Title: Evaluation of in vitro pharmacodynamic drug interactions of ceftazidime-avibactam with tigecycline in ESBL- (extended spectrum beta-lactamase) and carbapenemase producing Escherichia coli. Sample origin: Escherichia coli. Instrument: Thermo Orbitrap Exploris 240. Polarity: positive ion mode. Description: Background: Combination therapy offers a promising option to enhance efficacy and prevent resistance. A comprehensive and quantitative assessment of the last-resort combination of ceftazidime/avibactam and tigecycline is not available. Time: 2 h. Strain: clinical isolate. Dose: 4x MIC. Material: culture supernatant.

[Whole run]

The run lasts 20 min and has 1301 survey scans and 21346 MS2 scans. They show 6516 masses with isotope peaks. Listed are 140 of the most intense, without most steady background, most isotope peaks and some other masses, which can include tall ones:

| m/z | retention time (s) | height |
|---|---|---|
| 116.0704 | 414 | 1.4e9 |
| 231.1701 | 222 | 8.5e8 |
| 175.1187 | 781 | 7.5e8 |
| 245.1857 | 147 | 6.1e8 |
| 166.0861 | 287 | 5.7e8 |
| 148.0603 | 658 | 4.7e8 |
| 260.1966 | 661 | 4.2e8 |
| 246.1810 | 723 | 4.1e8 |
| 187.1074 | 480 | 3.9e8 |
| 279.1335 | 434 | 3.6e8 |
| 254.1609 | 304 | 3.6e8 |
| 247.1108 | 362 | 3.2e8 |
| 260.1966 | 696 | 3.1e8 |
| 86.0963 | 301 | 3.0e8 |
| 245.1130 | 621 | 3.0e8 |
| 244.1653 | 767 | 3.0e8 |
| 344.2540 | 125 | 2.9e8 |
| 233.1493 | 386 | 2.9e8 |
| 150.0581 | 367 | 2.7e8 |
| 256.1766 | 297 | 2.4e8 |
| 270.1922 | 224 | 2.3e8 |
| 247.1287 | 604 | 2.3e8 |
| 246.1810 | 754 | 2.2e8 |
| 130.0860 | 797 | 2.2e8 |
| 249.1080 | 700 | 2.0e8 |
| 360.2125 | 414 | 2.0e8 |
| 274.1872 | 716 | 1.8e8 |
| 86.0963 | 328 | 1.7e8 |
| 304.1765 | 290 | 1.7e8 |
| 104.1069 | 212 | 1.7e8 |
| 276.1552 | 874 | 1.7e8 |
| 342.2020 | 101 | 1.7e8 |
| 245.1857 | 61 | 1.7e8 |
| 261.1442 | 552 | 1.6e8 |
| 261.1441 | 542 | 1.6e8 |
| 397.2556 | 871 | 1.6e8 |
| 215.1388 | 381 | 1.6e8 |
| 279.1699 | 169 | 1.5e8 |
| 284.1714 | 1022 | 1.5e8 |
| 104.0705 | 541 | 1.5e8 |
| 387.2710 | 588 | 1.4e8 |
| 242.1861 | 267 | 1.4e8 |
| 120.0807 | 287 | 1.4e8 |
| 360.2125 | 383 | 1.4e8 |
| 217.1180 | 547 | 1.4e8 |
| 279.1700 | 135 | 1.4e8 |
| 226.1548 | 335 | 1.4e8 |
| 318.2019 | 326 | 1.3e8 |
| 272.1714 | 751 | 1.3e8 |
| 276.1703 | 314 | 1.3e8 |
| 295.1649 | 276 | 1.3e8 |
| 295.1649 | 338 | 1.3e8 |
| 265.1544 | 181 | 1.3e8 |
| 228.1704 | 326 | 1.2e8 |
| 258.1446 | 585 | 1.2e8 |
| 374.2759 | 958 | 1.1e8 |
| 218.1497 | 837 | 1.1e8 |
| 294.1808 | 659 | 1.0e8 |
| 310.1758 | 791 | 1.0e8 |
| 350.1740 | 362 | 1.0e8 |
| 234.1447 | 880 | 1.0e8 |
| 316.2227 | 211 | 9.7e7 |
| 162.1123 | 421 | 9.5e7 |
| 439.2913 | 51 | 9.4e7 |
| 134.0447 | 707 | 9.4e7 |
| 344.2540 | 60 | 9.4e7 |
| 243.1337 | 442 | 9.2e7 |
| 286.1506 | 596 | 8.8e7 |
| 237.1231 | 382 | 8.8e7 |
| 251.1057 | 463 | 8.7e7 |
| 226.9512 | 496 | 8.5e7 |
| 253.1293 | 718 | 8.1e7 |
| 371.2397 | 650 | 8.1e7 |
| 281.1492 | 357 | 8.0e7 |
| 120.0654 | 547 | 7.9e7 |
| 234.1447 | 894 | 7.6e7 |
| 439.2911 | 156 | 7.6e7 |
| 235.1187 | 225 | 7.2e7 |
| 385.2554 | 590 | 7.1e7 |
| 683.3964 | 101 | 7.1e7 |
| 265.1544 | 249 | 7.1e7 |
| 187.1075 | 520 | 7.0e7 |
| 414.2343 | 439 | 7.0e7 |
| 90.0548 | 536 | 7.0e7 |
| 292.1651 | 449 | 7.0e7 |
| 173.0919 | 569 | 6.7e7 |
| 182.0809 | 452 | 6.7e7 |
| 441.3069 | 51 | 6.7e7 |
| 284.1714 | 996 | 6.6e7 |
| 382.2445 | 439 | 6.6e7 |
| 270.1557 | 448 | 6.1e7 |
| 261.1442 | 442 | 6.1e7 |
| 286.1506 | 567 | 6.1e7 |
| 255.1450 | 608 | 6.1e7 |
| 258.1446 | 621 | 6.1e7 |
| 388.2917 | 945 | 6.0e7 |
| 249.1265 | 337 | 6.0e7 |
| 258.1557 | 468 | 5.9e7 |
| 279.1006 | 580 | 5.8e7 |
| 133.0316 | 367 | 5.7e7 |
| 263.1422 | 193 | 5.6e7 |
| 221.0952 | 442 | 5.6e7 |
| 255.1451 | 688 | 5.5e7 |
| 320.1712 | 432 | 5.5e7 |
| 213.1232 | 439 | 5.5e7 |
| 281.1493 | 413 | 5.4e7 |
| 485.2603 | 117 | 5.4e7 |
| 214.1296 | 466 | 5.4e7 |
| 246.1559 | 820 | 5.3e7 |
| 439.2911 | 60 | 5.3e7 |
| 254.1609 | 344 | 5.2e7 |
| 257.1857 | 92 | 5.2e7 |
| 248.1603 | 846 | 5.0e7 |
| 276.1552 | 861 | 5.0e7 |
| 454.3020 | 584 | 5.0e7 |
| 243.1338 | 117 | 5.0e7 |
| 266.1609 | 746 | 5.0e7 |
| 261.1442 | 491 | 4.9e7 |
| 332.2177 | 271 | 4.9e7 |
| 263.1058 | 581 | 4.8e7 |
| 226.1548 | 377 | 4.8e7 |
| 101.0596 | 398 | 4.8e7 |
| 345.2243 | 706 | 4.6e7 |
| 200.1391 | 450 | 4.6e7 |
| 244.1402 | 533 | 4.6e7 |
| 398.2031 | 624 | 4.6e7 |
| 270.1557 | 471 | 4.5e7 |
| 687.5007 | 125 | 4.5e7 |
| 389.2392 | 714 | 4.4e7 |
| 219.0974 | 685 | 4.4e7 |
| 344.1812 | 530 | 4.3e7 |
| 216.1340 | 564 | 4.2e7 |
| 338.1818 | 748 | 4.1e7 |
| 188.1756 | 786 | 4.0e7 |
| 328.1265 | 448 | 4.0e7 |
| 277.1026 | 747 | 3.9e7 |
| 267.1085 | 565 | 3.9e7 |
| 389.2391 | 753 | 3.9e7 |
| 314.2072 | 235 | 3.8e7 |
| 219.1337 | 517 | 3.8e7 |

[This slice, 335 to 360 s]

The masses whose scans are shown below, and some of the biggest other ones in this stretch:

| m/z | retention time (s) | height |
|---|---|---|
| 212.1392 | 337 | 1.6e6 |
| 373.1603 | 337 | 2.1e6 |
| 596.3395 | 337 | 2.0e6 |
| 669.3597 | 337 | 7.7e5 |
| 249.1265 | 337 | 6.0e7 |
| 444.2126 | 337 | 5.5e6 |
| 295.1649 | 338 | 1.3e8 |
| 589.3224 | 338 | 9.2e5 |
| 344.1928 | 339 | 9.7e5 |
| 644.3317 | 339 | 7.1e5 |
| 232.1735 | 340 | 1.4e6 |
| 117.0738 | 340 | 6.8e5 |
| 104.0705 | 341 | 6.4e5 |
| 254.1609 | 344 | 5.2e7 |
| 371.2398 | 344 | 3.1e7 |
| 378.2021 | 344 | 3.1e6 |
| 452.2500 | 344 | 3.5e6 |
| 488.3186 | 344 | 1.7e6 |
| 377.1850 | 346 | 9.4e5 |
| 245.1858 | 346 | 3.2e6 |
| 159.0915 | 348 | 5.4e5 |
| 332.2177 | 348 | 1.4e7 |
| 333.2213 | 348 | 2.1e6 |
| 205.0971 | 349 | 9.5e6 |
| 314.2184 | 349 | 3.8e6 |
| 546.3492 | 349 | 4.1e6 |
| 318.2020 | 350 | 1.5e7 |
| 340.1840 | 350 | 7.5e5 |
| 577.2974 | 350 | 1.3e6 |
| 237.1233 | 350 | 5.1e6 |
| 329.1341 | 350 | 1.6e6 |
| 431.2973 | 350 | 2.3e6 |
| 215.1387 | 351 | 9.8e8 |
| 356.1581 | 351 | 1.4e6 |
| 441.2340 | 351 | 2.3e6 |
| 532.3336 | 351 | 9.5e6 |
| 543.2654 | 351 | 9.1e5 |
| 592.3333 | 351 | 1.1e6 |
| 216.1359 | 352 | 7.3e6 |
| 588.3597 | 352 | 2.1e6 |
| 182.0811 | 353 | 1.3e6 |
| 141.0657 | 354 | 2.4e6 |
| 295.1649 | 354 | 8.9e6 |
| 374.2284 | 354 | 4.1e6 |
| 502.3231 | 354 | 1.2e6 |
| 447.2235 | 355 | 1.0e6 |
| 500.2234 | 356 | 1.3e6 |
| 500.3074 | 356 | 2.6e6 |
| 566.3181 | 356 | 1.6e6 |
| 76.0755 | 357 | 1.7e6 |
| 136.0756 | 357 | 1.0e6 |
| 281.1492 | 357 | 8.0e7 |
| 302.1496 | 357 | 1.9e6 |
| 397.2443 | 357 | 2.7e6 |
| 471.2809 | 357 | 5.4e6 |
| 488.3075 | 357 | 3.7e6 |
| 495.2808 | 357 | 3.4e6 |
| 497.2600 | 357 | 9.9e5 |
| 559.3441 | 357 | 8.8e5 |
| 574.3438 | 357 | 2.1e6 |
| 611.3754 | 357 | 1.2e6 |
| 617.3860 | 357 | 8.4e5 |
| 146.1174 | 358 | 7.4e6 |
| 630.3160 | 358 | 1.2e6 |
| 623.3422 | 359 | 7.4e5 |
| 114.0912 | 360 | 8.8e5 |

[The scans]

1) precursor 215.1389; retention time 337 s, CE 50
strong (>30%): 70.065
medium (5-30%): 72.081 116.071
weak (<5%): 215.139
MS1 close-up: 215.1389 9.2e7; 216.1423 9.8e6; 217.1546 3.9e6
[M+H]+ of C10H18N2O3; probably H-Pro-Val-OH, CC(C)C(NC(=O)C1CCCN1)C(=O)O or a near isomer. (p = 0.78). Likely class: Carboxylic acids and derivatives.
Peak formulas, by exact mass: 215.139 C10H19N2O3+ (precursor); 116.071 C5H10NO2+; 72.081 C4H10N+; 70.065 C4H8N+

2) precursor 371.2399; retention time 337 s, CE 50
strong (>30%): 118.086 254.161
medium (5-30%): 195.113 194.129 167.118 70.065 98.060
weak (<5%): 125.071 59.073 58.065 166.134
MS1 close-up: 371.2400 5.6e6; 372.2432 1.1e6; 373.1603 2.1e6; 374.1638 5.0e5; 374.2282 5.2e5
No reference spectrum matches. Candidate ion formulas, none certain: C16H31N6O4+ 0.60. Top candidate: [M+H]+ of C16H30N6O4. Assuming C16H31N6O4+: peaks explained: 254.161 C11H20N5O2+, 195.113 C10H15N2O2+, 194.129 C10H16N3O+, 167.118 C9H15N2O+, 125.071 C6H9N2O+, 118.086 C5H12NO2+, 98.060 C5H8NO+, 70.065 C4H8N+.

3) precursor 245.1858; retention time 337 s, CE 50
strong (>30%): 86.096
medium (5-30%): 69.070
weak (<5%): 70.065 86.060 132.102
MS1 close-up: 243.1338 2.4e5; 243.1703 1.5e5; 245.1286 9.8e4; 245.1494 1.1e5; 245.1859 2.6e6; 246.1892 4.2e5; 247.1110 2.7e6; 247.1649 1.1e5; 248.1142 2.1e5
Tentatively H-Leu-Ile-OH, CCC(C)C(NC(=O)C(N)CC(C)C)C(=O)O or a related isomer (C12H24N2O3, [M+H]+). (p = 0.58). Likely class: Carboxylic acids and derivatives.
Peak formulas, by exact mass: 86.096 C5H12N+; 69.070 C5H9+

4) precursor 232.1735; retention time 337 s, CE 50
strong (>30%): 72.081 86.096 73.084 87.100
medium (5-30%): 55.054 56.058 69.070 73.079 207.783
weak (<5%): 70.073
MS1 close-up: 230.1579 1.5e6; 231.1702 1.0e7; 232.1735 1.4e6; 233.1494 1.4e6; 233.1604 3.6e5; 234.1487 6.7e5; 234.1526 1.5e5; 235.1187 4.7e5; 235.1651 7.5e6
Tentatively ValylIsoleucine, CCC(C)C(NC(=O)C(N)C(C)C)C(=O)O or a related isomer (C11H22N2O3, [M+H]+). (p = 0.51) Likely class: Carboxylic acids and derivatives. What was isolated is the M+1 isotope of that ion.

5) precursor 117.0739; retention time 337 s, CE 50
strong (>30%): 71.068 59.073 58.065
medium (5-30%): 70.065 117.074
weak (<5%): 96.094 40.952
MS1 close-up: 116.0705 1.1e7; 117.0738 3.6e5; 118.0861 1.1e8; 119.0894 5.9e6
Composition C5H10NO2+; not identified further. (p = 0.98) Likely class: Carboxylic acids and derivatives. What was isolated is the M+1 isotope of that ion.

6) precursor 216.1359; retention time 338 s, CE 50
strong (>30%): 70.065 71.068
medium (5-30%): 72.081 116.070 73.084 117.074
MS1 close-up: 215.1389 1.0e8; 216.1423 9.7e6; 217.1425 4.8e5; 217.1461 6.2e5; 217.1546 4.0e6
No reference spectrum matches. Formula: undetermined. Low-mass fragments fit 116.070 C5H10NO2+, 72.081 C4H10N+, 70.065 C4H8N+. Possible markers: 70.065 (proline immonium). The spectrum may be mixed.

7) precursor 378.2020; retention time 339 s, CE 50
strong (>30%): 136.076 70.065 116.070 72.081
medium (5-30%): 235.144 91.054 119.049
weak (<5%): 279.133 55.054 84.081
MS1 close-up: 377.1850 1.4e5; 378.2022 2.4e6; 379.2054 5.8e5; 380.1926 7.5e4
Ion C19H28N3O5+, likely [M+H]+ of C19H27N3O5; structure open. (p = 0.97). Likely class: Carboxylic acids and derivatives.
Structure candidates for C19H27N3O5 [M+H]+, most likely first: Val-Tyr-Pro, CC(C)C(N)C(=O)NC(Cc1ccc(O)cc1)C(=O)N1CCCC1C(=O)O 27%; Tyr-Val-Pro, CC(C)C(NC(=O)C(N)Cc1ccc(O)cc1)C(=O)N1CCCC1C(=O)O 20%; not listed 53%
Peak formulas, by exact mass: 235.144 C13H19N2O2+; 136.076 C8H10NO+; 119.049 C8H7O+; 116.070 C5H10NO2+; 91.054 C7H7+; 72.081 C4H10N+; 70.065 C4H8N+

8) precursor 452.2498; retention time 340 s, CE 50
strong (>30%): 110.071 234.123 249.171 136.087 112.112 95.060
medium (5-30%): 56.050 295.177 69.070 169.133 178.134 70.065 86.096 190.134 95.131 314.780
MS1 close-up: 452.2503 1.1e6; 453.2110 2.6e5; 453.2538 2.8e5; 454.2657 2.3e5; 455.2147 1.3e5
Ion formula probably C21H34N5O6+. A better scan would help confirm this. (p = 0.77).
Peak formulas, by exact mass: 295.177 C14H23N4O3+; 249.171 C13H21N4O+; 234.123 C12H16N3O2+; 190.134 C11H16N3+; 178.134 C10H16N3+; 169.133 C9H17N2O+; 136.087 C7H10N3+; 112.112 C7H14N+; 110.071 C5H8N3+; 95.060 C5H7N2+; 86.096 C5H12N+; 70.065 C4H8N+; 69.070 C5H9+; 56.050 C3H6N+

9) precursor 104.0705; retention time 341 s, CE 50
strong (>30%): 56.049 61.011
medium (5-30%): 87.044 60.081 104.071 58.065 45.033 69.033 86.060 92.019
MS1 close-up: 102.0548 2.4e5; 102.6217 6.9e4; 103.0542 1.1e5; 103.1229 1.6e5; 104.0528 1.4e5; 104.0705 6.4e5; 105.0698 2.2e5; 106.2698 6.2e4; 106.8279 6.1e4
Ion C4H10NO2+, likely [M+H]+ of C4H9NO2; structure open. (p = 0.85).
Structure candidates for C4H9NO2 [M+H]+, most likely first: (3-aminooxetan-3-yl)methanol, NC1(CO)COC1 11%; not listed 89%
Peak formulas, by exact mass: 104.071 C4H10NO2+ (precursor); 87.044 C4H7O2+; 86.060 C4H8NO+; 69.033 C4H5O+; 60.081 C3H10N+; 58.065 C3H8N+; 56.049 C3H6N+; 45.033 C2H5O+

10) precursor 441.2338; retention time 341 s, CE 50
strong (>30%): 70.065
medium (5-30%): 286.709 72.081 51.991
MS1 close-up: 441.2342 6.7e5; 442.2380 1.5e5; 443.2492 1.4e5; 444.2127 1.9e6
Ion C20H33N4O7+, likely [M+H]+ of C20H32N4O7; structure open. A better scan would help confirm this. (p = 0.93).
Peak formulas, by exact mass: 72.081 C4H10N+; 70.065 C4H8N+

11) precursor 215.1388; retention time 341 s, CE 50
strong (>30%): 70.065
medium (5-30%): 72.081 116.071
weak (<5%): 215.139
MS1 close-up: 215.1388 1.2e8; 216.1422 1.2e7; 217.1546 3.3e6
[M+H]+ of C10H18N2O3; probably H-Pro-Val-OH, CC(C)C(NC(=O)C1CCCN1)C(=O)O or a near isomer. (p = 0.78).
Peak formulas, by exact mass: 215.139 C10H19N2O3+ (precursor); 116.071 C5H10NO2+; 72.081 C4H10N+; 70.065 C4H8N+

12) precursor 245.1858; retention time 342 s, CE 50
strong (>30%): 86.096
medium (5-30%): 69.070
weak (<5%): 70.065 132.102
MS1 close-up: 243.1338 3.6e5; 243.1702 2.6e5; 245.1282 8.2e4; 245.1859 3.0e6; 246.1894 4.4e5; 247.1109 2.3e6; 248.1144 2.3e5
Tentatively H-Leu-Ile-OH, CCC(C)C(NC(=O)C(N)CC(C)C)C(=O)O or a related isomer (C12H24N2O3, [M+H]+). (p = 0.57). Likely class: Carboxylic acids and derivatives.
Peak formulas, by exact mass: 86.096 C5H12N+; 70.065 C4H8N+; 69.070 C5H9+

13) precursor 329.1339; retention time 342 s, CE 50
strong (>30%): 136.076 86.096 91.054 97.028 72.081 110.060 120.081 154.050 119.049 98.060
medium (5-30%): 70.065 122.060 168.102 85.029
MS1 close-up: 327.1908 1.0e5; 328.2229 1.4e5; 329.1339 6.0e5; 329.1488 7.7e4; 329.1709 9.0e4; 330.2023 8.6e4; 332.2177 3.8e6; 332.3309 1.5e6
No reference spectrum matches. Candidate ion formulas, none certain: C14H21N2O7+ 0.86. Top candidate: [M+H]+ of C14H20N2O7. Assuming C14H21N2O7+: fragment formulas: 168.102 C9H14NO2+, 154.050 C7H8NO3+, 136.076 C8H10NO+, 122.060 C7H8NO+, 120.081 C8H10N+, 119.049 C8H7O+, 110.060 C6H8NO+, 98.060 C5H8NO+, 97.028 C5H5O2+, 91.054 C7H7+, 86.096 C5H12N+, 85.029 C4H5O2+, 72.081 C4H10N+, 70.065 C4H8N+.

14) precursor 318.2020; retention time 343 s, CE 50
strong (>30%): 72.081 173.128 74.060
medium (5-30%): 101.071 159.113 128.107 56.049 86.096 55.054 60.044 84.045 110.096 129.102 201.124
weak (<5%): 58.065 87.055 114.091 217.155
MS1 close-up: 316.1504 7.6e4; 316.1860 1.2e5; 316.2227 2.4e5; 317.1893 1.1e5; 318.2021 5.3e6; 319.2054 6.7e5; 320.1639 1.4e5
Tentatively Thr-Val-Val, CC(C)C(NC(=O)C(NC(=O)C(N)C(C)O)C(C)C)C(=O)O or a related isomer (C14H27N3O5, [M+H]+). (p = 0.59).
Peak formulas, by exact mass: 201.124 C9H17N2O3+; 173.128 C8H17N2O2+; 159.113 C7H15N2O2+; 129.102 C6H13N2O+; 128.107 C7H14NO+; 110.096 C7H12N+; 101.071 C4H9N2O+; 86.096 C5H12N+; 84.045 C4H6NO+; 74.060 C3H8NO+; 72.081 C4H10N+; 60.044 C2H6NO+; 58.065 C3H8N+; 56.049 C3H6N+; 55.054 C4H7+

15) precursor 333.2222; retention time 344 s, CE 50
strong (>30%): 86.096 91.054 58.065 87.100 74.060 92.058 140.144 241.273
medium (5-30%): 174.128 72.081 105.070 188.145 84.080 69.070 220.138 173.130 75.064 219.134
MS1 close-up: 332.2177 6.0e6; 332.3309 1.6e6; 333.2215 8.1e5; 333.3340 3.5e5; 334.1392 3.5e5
Ion formula probably C15H30N3O5+. What was isolated is the M+1 isotope of that ion. (p = 0.60)

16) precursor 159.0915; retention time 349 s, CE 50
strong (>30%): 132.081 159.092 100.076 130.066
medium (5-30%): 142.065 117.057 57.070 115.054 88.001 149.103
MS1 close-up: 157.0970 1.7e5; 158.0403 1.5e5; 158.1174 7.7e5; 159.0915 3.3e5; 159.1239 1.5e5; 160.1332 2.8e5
Composition C10H11N2+; not identified further. (p = 0.98).
Peak formulas, by exact mass: 159.092 C10H11N2+ (precursor); 142.065 C10H8N+; 132.081 C9H10N+; 130.066 C9H8N+; 117.057 C8H7N+•; 115.054 C9H7+

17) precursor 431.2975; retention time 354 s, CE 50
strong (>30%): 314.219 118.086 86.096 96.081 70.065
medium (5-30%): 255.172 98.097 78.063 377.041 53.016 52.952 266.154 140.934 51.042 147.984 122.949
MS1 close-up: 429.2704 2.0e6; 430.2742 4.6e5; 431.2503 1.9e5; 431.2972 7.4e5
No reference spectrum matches. Formula: undetermined. Low-mass fragments fit 118.086 C5H12NO2+, 98.097 C6H12N+, 96.081 C6H10N+, 86.096 C5H12N+, 70.065 C4H8N+. Possible markers: 86.096 (leucine or isoleucine immonium), 70.065 (proline immonium).

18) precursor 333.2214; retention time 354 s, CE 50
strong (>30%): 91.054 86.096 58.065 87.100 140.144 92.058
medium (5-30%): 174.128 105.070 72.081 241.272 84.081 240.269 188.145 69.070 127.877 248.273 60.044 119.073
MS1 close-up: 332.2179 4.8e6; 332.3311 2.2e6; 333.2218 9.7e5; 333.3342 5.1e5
Ion C15H30N3O5+, likely [M+H]+ of C15H29N3O5; structure open. What was isolated is the M+1 isotope of that ion. (p = 0.90)

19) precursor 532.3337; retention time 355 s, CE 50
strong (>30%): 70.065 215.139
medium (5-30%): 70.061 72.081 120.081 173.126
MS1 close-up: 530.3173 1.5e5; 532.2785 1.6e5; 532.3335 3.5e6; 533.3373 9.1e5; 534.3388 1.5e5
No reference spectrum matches. Formula: undetermined. Low-mass fragments fit 72.081 C4H10N+, 70.065 C4H8N+. Possible markers: 70.065 (proline immonium).

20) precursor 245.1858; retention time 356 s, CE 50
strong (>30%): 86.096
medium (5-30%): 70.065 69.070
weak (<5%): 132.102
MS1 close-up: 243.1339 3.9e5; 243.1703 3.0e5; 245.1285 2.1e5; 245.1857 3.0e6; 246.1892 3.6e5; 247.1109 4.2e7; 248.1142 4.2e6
Tentatively H-Leu-Ile-OH, CCC(C)C(NC(=O)C(N)CC(C)C)C(=O)O or a related isomer (C12H24N2O3, [M+H]+). (p = 0.58). Likely class: Carboxylic acids and derivatives.
Peak formulas, by exact mass: 86.096 C5H12N+; 70.065 C4H8N+; 69.070 C5H9+

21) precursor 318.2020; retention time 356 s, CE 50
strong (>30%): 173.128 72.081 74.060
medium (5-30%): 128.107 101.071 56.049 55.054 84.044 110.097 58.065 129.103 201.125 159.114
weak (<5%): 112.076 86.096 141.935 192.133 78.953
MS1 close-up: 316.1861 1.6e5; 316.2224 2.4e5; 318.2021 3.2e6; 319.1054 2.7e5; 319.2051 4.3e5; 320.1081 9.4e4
Tentatively Thr-Val-Val, CC(C)C(NC(=O)C(NC(=O)C(N)C(C)O)C(C)C)C(=O)O or a related isomer (C14H27N3O5, [M+H]+). (p = 0.59). Likely class: Polypeptides.
Peak formulas, by exact mass: 173.128 C8H17N2O2+; 159.114 C7H15N2O2+; 129.103 C6H13N2O+; 128.107 C7H14NO+; 112.076 C6H10NO+; 110.097 C7H12N+; 101.071 C4H9N2O+; 86.096 C5H12N+; 84.044 C4H6NO+; 74.060 C3H8NO+; 72.081 C4H10N+; 58.065 C3H8N+; 56.049 C3H6N+; 55.054 C4H7+

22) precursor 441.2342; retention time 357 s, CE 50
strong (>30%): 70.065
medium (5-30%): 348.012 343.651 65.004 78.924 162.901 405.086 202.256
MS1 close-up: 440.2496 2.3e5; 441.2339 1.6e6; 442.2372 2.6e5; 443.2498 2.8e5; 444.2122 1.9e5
Composition C20H33N4O7+; not identified further. A better scan would help confirm this. Some main peaks are unassigned, so the spectrum may be mixed.

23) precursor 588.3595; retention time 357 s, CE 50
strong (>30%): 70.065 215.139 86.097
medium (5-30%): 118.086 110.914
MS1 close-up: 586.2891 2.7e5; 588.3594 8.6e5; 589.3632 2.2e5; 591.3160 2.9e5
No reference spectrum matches. Formula: undetermined. Low-mass fragments fit 86.097 C5H12N+, 70.065 C4H8N+. Possible markers: 86.097 (leucine or isoleucine immonium), 70.065 (proline immonium).

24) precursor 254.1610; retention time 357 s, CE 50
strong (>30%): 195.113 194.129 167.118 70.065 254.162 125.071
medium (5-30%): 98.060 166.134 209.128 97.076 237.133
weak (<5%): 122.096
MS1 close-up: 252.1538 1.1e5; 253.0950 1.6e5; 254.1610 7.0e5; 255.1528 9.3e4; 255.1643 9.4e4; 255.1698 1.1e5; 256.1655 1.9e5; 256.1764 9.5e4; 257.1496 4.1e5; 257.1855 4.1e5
Tentatively Verpacamide A, NC(N)=NCCCC1NC(=O)C2CCCN2C1=O or a related isomer (C11H19N5O2, [M+H]+). (p = 0.58). Likely class: Carboxylic acids and derivatives.
Peak formulas, by exact mass: 254.162 C11H20N5O2+ (precursor); 195.113 C10H15N2O2+; 194.129 C10H16N3O+; 167.118 C9H15N2O+; 166.134 C9H16N3+; 125.071 C6H9N2O+; 122.096 C8H12N+; 98.060 C5H8NO+; 97.076 C5H9N2+; 70.065 C4H8N+

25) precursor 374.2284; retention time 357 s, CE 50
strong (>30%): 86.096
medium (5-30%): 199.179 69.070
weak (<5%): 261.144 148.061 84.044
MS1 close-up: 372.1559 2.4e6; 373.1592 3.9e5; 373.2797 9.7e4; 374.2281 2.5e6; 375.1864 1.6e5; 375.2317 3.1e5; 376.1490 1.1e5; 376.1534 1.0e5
Tentatively Ile-Ile-Glu, CCC(C)C(N)C(=O)NC(C(=O)NC(CCC(=O)O)C(=O)O)C(C)CC or a related isomer (C17H31N3O6, [M+H]+). (p = 0.51).
Structure candidates for C17H31N3O6 [M+H]+, most likely first: Ile-Ile-Glu, CCC(C)C(N)C(=O)NC(C(=O)NC(CCC(=O)O)C(=O)O)C(C)CC 16%; Leu-Leu-Glu, CC(C)CC(N)C(=O)NC(CC(C)C)C(=O)NC(CCC(=O)O)C(=O)O 10%; Ile-Leu-Glu, CCC(C)C(N)C(=O)NC(CC(C)C)C(=O)NC(CCC(=O)O)C(=O)O 7%; Leu-Ile-Glu, CCC(C)C(NC(=O)C(N)CC(C)C)C(=O)NC(CCC(=O)O)C(=O)O 5%; not listed 62%
Peak formulas, by exact mass: 261.144 C11H21N2O5+; 199.179 C11H23N2O+; 148.061 C5H10NO4+; 86.096 C5H12N+; 69.070 C5H9+

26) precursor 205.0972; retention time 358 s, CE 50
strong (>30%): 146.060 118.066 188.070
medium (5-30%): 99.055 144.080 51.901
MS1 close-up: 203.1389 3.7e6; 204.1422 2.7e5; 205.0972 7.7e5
Likely Tryptophan, NC(Cc1c[nH]c2ccccc12)C(=O)O (C11H12N2O2, [M+H]+). (p = 0.78). Likely class: Indoles and derivatives.
Structure candidates for C11H12N2O2 [M+H]+, most likely first: Tryptophan, NC(Cc1c[nH]c2ccccc12)C(=O)O 78%; not listed 22%
Peak formulas, by exact mass: 188.070 C11H10NO2+; 146.060 C9H8NO+; 144.080 C10H10N+; 118.066 C8H8N+ (*c1c[nH]c2ccccc12); 99.055 C4H7N2O+

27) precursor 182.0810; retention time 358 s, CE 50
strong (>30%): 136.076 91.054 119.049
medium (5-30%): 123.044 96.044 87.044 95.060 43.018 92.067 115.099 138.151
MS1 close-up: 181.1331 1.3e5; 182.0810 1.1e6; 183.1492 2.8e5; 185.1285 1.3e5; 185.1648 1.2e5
Likely Tyrosine, NC(Cc1ccc(O)cc1)C(=O)O (C9H11NO3, [M+H]+). (p = 0.88). Likely class: Carboxylic acids and derivatives.
Structure candidates for C9H11NO3 [M+H]+, most likely first: Tyrosine, NC(Cc1ccc(O)cc1)C(=O)O 88%; not listed 12%
Peak formulas, by exact mass: 136.076 C8H10NO+ tyrosine immonium; 123.044 C7H7O2+; 119.049 C8H7O+; 96.044 C5H6NO+; 91.054 C7H7+ benzyl/tropylium; 87.044 C4H7O2+; 43.018 C2H3O+

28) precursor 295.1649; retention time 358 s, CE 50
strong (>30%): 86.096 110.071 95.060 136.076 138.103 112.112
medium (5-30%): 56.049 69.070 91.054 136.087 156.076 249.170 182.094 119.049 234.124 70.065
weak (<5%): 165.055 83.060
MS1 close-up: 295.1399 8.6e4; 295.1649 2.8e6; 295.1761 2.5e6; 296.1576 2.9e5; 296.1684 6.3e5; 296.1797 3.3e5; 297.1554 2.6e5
[M+H]+ of C15H22N2O4; probably H-Leu-Tyr-OH, CC(C)CC(N)C(=O)NC(Cc1ccc(O)cc1)C(=O)O or a near isomer. (p = 0.90). Likely class: Carboxylic acids and derivatives.
Structure candidates for C15H22N2O4 [M+H]+, most likely first: H-Leu-Tyr-OH, CC(C)CC(N)C(=O)NC(Cc1ccc(O)cc1)C(=O)O 29%; Ile-Tyr, CCC(C)C(N)C(=O)NC(Cc1ccc(O)cc1)C(=O)O 14%; not listed 57%
Peak formulas, by exact mass: 165.055 C9H9O3+; 136.087 C9H12O+•; 136.076 C8H10NO+; 119.049 C8H7O+; 112.112 C7H14N+; 95.060 C5H7N2+; 91.054 C7H7+; 86.096 C5H12N+; 70.065 C4H8N+; 69.070 C5H9+; 56.049 C3H6N+

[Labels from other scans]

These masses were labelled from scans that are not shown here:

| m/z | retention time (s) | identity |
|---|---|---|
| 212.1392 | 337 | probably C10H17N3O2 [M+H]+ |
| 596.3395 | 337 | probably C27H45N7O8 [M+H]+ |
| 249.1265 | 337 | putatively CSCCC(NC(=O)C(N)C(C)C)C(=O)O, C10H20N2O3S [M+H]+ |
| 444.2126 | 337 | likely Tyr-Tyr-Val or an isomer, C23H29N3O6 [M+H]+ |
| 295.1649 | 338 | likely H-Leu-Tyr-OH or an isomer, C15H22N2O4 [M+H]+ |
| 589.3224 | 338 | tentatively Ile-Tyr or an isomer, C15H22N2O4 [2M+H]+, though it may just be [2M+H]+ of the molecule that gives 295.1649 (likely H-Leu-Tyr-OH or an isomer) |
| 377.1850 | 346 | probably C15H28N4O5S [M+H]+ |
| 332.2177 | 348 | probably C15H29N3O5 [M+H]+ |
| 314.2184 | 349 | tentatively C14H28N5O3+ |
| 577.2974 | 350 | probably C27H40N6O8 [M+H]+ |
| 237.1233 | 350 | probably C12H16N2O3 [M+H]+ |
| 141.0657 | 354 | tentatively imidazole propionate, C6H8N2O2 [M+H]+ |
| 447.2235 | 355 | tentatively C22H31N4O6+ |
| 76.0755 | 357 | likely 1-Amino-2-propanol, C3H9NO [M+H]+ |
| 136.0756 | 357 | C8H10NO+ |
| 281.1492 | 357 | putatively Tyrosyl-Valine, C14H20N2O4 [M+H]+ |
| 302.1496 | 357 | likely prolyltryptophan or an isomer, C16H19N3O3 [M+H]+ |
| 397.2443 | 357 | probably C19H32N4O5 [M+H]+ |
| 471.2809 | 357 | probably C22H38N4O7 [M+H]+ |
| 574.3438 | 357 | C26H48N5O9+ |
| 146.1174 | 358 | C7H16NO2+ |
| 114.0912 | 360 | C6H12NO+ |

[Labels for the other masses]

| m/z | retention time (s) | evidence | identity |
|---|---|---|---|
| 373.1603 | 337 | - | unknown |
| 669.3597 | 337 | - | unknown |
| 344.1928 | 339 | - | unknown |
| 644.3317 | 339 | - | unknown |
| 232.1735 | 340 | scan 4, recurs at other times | perhaps an isotope peak of C11H23N2O3+ (perhaps background, or a peak's tail) |
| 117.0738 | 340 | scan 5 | perhaps an isotope peak of C5H10NO2+ |
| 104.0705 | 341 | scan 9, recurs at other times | probably C4H9NO2 [M+H]+ (perhaps background, or a peak's tail) |
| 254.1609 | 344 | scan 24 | tentatively Verpacamide A or an isomer, C11H19N5O2 [M+H]+ |
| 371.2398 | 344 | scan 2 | unknown |
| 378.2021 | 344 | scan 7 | probably C19H27N3O5 [M+H]+ |
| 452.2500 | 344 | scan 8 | tentatively C21H34N5O6+ |
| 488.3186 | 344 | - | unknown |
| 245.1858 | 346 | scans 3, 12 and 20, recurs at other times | tentatively H-Leu-Ile-OH or an isomer, C12H24N2O3 [M+H]+ (perhaps background, or a peak's tail) |
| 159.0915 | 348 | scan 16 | C10H11N2+ |
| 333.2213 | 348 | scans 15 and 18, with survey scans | probably an isotope peak of 332.2177 |
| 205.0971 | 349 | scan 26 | likely Tryptophan, C11H12N2O2 [M+H]+ |
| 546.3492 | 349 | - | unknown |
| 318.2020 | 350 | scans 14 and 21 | tentatively Thr-Val-Val or an isomer, C14H27N3O5 [M+H]+ |
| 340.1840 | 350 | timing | probably [M+Na]+ of the molecule that gives 318.2020 (tentatively Thr-Val-Val or an isomer) |
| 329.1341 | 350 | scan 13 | unknown |
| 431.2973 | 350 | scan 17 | unknown |
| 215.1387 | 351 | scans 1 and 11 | likely H-Pro-Val-OH or an isomer, C10H18N2O3 [M+H]+ |
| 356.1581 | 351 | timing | probably [M+K]+ of the molecule that gives 318.2020 (tentatively Thr-Val-Val or an isomer) |
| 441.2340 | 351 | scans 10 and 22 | probably C20H32N4O7 [M+H]+ |
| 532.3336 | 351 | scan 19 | unknown |
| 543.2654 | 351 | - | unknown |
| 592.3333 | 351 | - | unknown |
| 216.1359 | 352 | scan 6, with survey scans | probably an isotope peak of 215.1387 |
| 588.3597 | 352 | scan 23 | unknown |
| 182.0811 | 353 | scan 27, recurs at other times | likely Tyrosine, C9H11NO3 [M+H]+ (perhaps background, or a peak's tail) |
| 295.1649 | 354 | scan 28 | likely H-Leu-Tyr-OH or an isomer, C15H22N2O4 [M+H]+ |
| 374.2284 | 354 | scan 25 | tentatively Ile-Ile-Glu or an isomer, C17H31N3O6 [M+H]+ |
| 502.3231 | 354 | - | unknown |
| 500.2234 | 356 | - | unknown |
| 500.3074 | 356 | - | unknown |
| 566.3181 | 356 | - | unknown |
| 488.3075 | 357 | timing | probably [M+NH4]+ of the molecule that gives 471.2809 (C22H38N4O7) |
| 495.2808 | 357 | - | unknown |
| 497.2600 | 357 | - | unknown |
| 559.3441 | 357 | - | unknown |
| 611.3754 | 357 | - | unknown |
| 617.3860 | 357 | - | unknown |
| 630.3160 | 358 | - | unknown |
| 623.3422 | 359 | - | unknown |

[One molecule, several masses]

- At 350 s, 3 masses probably come from one molecule, tentatively Thr-Val-Val or an isomer (C14H27N3O5): 318.2020 [M+H]+, 340.1840 [M+Na]+ and 356.1581 [M+K]+.
- At 357 s, 2 masses probably come from one molecule, C22H38N4O7: 471.2809 [M+H]+ and 488.3075 [M+NH4]+.